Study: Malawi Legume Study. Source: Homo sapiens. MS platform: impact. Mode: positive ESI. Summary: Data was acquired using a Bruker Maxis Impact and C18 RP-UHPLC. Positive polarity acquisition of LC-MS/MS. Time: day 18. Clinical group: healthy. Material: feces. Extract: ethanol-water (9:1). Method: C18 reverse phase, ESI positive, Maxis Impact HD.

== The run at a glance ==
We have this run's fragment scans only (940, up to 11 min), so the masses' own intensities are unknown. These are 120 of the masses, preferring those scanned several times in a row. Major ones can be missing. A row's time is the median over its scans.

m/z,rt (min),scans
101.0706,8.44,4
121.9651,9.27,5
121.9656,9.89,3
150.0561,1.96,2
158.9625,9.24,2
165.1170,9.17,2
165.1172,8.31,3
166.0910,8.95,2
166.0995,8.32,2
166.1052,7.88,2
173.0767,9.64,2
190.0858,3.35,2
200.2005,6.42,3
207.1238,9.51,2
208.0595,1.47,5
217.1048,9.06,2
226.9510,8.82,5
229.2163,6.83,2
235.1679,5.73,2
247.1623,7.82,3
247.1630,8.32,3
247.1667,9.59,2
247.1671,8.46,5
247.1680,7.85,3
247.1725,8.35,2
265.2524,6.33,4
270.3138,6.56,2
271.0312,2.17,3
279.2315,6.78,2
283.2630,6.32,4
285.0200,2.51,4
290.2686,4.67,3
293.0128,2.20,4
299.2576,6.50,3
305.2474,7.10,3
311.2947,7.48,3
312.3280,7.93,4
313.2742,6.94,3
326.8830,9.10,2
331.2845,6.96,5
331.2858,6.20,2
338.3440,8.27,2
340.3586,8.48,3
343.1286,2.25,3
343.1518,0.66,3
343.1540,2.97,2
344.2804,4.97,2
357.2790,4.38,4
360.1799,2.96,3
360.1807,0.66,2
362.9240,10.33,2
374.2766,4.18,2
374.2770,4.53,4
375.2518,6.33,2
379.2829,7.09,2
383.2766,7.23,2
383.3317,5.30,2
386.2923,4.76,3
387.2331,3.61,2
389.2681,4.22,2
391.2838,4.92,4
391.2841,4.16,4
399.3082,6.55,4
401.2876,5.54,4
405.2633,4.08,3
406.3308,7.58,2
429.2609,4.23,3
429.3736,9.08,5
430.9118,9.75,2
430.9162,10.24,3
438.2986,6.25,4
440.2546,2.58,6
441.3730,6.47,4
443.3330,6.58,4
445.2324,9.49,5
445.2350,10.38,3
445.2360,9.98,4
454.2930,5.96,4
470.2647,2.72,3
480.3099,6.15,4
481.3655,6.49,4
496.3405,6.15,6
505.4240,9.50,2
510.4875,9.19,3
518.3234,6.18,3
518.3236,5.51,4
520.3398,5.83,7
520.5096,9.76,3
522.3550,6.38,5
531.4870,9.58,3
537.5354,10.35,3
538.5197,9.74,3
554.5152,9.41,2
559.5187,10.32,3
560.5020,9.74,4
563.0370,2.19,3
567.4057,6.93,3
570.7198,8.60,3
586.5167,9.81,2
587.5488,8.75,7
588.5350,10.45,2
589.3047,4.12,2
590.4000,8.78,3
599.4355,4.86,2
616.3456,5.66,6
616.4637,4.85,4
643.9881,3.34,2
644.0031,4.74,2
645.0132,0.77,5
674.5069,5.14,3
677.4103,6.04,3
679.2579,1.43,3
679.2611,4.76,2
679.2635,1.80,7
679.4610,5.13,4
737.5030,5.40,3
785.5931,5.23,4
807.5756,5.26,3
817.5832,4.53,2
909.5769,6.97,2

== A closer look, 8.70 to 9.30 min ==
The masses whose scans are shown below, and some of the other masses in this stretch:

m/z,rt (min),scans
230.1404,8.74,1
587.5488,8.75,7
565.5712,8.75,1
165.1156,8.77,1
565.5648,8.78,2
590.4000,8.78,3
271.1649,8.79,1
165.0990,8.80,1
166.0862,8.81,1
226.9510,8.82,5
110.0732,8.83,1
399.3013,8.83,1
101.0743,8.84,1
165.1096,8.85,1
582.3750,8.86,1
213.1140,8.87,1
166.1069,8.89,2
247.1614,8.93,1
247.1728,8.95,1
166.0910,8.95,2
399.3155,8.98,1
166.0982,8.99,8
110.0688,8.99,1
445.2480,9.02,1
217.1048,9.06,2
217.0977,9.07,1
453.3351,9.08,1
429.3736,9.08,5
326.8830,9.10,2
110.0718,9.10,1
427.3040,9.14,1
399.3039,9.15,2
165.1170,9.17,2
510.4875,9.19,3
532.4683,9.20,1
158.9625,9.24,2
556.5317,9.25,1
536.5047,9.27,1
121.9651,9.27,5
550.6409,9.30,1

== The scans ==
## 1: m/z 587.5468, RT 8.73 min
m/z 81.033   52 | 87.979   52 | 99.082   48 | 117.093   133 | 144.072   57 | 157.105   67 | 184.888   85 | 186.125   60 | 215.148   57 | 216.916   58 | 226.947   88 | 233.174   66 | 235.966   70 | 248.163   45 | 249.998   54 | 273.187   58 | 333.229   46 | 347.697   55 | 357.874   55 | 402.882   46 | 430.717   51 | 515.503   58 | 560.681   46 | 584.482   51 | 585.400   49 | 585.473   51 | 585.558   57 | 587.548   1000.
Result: Ion formula probably C36H72N2NaO2+. This ion alone may not settle the call.

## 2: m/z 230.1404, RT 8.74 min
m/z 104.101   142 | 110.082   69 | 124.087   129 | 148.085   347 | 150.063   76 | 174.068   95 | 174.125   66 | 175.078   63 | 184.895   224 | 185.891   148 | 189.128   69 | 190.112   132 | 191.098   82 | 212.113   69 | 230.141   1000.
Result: Ion formula probably C12H16N5+. This ion alone may not settle the call.

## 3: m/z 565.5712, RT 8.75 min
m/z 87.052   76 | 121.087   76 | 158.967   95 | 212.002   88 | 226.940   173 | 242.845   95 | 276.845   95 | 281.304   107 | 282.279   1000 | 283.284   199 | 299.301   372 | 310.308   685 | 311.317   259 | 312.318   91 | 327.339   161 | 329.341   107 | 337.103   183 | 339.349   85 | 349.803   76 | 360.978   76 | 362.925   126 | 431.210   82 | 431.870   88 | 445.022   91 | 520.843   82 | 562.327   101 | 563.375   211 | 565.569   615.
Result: The ion is C36H73N2O2+. This scan alone may not settle the call.

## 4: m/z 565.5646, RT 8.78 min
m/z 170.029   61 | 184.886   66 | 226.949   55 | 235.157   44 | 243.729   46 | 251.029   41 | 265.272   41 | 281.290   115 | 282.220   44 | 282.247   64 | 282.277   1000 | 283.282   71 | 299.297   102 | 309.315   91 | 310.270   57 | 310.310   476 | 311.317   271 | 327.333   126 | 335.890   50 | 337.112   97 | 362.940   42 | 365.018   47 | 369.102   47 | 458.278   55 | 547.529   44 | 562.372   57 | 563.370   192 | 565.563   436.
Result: [M+H]+ of C36H72N2O2; a weak lead is N-[2-(hexadecanoylamino)ethyl]octadecanamide, CCCCCCCCCCCCCCCCCC(=O)NCCNC(=O)CCCCCCCCCCCCCCC or something close to it. This scan alone may not settle the call. (p = 0.68).
Assigned peaks:
  282.277 = C18H36NO+
  309.315 = C21H41O+
  310.310 = C20H40NO+
  565.563 = precursor

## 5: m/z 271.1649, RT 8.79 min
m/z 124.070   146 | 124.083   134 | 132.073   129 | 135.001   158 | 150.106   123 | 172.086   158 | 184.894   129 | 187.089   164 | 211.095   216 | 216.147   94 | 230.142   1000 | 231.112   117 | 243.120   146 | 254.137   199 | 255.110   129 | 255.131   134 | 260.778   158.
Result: Precursor loses NH3 to 254.137.

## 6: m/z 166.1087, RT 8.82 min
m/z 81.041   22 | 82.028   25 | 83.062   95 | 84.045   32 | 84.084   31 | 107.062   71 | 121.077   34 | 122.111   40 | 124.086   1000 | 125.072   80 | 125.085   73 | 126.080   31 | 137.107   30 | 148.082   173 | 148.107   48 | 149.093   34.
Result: Ion formula probably C7H12N5+. This ion alone may not settle the call. (p = 0.82).
Assigned peaks:
  124.086 = C6H10N3+ (loss of CH2N2)

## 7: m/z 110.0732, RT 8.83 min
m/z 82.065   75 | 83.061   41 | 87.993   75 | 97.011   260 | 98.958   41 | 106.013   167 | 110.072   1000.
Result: Low-mass fragments fit 83.061 C4H7N2+, 82.065 C5H8N+.

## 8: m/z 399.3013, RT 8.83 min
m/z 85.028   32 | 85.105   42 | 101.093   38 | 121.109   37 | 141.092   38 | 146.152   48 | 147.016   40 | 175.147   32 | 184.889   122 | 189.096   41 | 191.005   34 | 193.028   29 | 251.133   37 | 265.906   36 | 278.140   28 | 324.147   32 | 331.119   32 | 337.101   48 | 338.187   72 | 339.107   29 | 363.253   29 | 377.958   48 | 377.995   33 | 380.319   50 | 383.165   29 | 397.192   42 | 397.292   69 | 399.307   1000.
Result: Low-mass fragments fit 141.092 C8H13O2+, 85.028 C4H5O2+.

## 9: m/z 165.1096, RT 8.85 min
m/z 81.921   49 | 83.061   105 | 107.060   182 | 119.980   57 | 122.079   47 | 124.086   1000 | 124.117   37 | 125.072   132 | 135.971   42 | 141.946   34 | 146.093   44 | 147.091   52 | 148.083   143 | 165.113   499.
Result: Precursor loses NH3 to 148.083.

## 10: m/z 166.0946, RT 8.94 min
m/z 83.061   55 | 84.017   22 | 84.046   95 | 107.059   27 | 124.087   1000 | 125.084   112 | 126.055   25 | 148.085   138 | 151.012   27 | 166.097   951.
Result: Precursor loses H2O to 148.085. Low-mass fragments fit 84.046 C4H6NO+, 83.061 C4H7N2+. Ranked ion formulas (unconfirmed): C6H13N3NaO+ 0.09.

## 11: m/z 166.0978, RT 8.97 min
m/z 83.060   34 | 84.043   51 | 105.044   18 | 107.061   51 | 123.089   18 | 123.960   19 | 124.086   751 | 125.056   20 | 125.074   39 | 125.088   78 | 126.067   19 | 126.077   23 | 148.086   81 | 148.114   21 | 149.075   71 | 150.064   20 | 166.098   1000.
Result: C8H12N3O+; most likely C8H11N3O as [M+H]+. No structure assigned. (p = 0.80).
Structure candidates for C8H11N3O [M+H]+, most likely first:
  N-(2,4-diaminophenyl)acetamide, CC(=O)Nc1ccc(N)cc1N: 6%
  CC(=O)Nc1ccc(C)c(N)n1 (in silico): 5%
  CC(=O)Nc1nc(N)ccc1C (in silico): 4%
  CC(=O)Nc1cc(C)cc(N)n1 (in silico): 4%
  not listed: 81%
Assigned peaks:
  83.060 = C4H7N2+ (loss of C4H5NO)
  84.043 = C4H6NO+ (loss of C4H6N2)
  107.061 = C6H7N2+ (loss of C2H5NO)
  124.086 = C6H10N3+ (loss of C2H2O)
  148.086 = C8H10N3+ (loss of H2O)
  166.098 = precursor

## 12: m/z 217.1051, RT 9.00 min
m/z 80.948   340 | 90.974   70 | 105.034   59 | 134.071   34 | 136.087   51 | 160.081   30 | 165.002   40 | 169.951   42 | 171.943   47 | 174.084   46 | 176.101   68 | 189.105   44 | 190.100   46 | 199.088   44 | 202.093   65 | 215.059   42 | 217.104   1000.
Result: Reads as inorganic or metal-containing ion. This scan alone may not settle the call. (p = 0.78)

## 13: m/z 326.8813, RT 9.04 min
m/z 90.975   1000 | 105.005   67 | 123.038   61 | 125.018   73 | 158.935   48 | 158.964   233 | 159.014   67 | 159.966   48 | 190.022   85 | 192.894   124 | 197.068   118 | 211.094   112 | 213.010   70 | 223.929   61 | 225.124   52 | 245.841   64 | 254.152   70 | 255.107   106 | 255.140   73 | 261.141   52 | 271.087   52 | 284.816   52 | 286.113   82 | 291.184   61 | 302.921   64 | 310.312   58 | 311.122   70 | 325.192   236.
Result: Reads as inorganic or metal-containing ion. This scan alone may not settle the call. (p = 0.55)

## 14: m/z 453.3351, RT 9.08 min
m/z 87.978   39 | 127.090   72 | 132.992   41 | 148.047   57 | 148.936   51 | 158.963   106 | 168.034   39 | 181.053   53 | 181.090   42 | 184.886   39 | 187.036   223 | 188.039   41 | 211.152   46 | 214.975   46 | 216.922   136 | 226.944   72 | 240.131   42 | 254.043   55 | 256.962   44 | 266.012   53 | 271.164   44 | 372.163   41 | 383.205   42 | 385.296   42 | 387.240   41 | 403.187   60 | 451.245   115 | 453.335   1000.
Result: Ion formula probably C30H45O3+. This scan alone may not settle the call.

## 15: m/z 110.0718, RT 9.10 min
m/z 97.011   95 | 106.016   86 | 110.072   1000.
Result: The ion is C5H8N3+. This scan alone may not settle the call.

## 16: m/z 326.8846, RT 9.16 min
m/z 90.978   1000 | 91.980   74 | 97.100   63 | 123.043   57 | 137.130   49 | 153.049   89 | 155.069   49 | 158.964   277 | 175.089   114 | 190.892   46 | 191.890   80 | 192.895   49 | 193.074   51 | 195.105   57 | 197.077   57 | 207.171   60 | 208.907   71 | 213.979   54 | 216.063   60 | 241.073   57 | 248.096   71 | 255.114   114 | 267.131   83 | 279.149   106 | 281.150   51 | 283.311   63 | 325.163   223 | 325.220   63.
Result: Reads as inorganic or metal-containing ion. This scan alone may not settle the call. (p = 0.68)

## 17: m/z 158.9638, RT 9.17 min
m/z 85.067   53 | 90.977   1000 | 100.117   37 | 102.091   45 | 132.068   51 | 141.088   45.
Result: Reads as salt cluster ion. (p = 0.80)

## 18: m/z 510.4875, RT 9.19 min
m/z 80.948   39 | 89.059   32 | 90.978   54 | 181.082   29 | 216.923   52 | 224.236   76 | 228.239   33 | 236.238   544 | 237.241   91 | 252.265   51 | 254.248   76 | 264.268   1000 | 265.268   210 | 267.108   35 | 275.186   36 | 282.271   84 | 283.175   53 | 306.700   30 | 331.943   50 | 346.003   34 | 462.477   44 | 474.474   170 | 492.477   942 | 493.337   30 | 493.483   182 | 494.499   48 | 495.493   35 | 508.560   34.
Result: A weak lead: Cer 32:1;O2, C32H63NO3, [M+H]+. (p = 0.55).
Assigned peaks:
  224.236 = C15H30N+
  236.238 = C16H30N+
  254.248 = C16H32NO+
  264.268 = C18H34N+
  492.477 = C32H62NO2+ (loss of H2O)

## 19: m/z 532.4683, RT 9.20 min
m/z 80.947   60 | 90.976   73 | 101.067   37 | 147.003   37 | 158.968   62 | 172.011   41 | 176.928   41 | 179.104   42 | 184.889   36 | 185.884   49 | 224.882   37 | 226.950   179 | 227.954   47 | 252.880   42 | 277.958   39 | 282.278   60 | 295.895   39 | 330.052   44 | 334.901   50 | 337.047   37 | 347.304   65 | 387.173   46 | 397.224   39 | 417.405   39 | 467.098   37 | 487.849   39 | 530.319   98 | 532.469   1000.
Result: Appears at about the same time as scan 18, and the two masses fit one molecule, C32H63NO3, as [M+H]+ there and [M+Na]+ here. So this ion is probably C32H63NNaO3+.

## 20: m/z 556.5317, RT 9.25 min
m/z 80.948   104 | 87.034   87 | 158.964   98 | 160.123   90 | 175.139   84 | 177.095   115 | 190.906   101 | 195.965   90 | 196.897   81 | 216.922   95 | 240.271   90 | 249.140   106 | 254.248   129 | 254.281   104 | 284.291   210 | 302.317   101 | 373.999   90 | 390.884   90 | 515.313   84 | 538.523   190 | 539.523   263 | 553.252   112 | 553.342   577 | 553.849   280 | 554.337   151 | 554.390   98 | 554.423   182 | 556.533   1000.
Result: Ion formula probably C34H70NO4+. Much of the strong signal is not assigned to this ion.

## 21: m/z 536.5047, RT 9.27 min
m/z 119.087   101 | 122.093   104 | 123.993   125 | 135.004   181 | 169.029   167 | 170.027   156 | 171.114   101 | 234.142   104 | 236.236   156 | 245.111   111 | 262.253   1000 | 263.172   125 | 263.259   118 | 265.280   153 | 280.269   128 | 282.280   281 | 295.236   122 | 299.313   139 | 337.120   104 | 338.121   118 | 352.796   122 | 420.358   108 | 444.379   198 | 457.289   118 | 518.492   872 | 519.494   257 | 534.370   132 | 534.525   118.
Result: C34H66NO3+; most likely C34H65NO3 as [M+H]+. No structure assigned.

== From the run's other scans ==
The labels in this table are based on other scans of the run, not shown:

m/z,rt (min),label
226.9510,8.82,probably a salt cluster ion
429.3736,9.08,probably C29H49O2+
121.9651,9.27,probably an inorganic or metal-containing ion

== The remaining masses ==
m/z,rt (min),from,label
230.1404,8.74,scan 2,tentatively C12H16N5+
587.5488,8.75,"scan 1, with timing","probably [M+Na]+ of the molecule that gives 565.5648 (tentatively N-[2-(hexadecanoylamino)ethyl]octadecanamide or an isomer), usually a lab contaminant"
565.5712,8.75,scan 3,probably C36H73N2O2+
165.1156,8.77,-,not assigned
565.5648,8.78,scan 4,"tentatively N-[2-(hexadecanoylamino)ethyl]octadecanamide or an isomer, C36H72N2O2 [M+H]+, usually a lab contaminant"
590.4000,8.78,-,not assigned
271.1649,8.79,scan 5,not assigned
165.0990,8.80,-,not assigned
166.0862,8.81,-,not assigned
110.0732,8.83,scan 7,not assigned
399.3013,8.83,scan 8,not assigned
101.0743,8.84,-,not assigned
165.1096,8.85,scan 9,not assigned
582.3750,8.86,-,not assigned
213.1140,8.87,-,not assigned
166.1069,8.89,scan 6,tentatively C7H12N5+
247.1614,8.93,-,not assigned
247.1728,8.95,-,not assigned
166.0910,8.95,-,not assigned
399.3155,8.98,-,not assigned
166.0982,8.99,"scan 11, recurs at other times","probably C8H11N3O [M+H]+ (perhaps background, or a peak's tail)"
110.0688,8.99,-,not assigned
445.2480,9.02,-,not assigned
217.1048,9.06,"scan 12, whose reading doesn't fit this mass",not assigned
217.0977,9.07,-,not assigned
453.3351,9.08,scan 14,tentatively C30H45O3+
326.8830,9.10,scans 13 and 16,probably an inorganic or metal-containing ion
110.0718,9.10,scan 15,probably C5H8N3+
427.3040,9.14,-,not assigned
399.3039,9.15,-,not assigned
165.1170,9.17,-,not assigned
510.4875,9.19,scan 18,"tentatively Cer 32:1;O2, C32H63NO3 [M+H]+"
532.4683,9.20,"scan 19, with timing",probably [M+Na]+ of the molecule that gives 510.4875 (tentatively Cer 32:1;O2)
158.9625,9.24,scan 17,probably a salt cluster ion
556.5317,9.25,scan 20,tentatively C34H70NO4+ (the spectrum may be mixed)
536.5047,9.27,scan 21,probably C34H65NO3 [M+H]+
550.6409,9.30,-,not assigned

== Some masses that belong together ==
- At 8.78 min, 2 masses probably come from one molecule, tentatively N-[2-(hexadecanoylamino)ethyl]octadecanamide or an isomer (C36H72N2O2), usually a lab contaminant: 565.5648 [M+H]+ and 587.5488 [M+Na]+.
- At 9.19 min, 2 masses probably come from one molecule, tentatively Cer 32:1;O2 (C32H63NO3): 510.4875 [M+H]+ and 532.4683 [M+Na]+.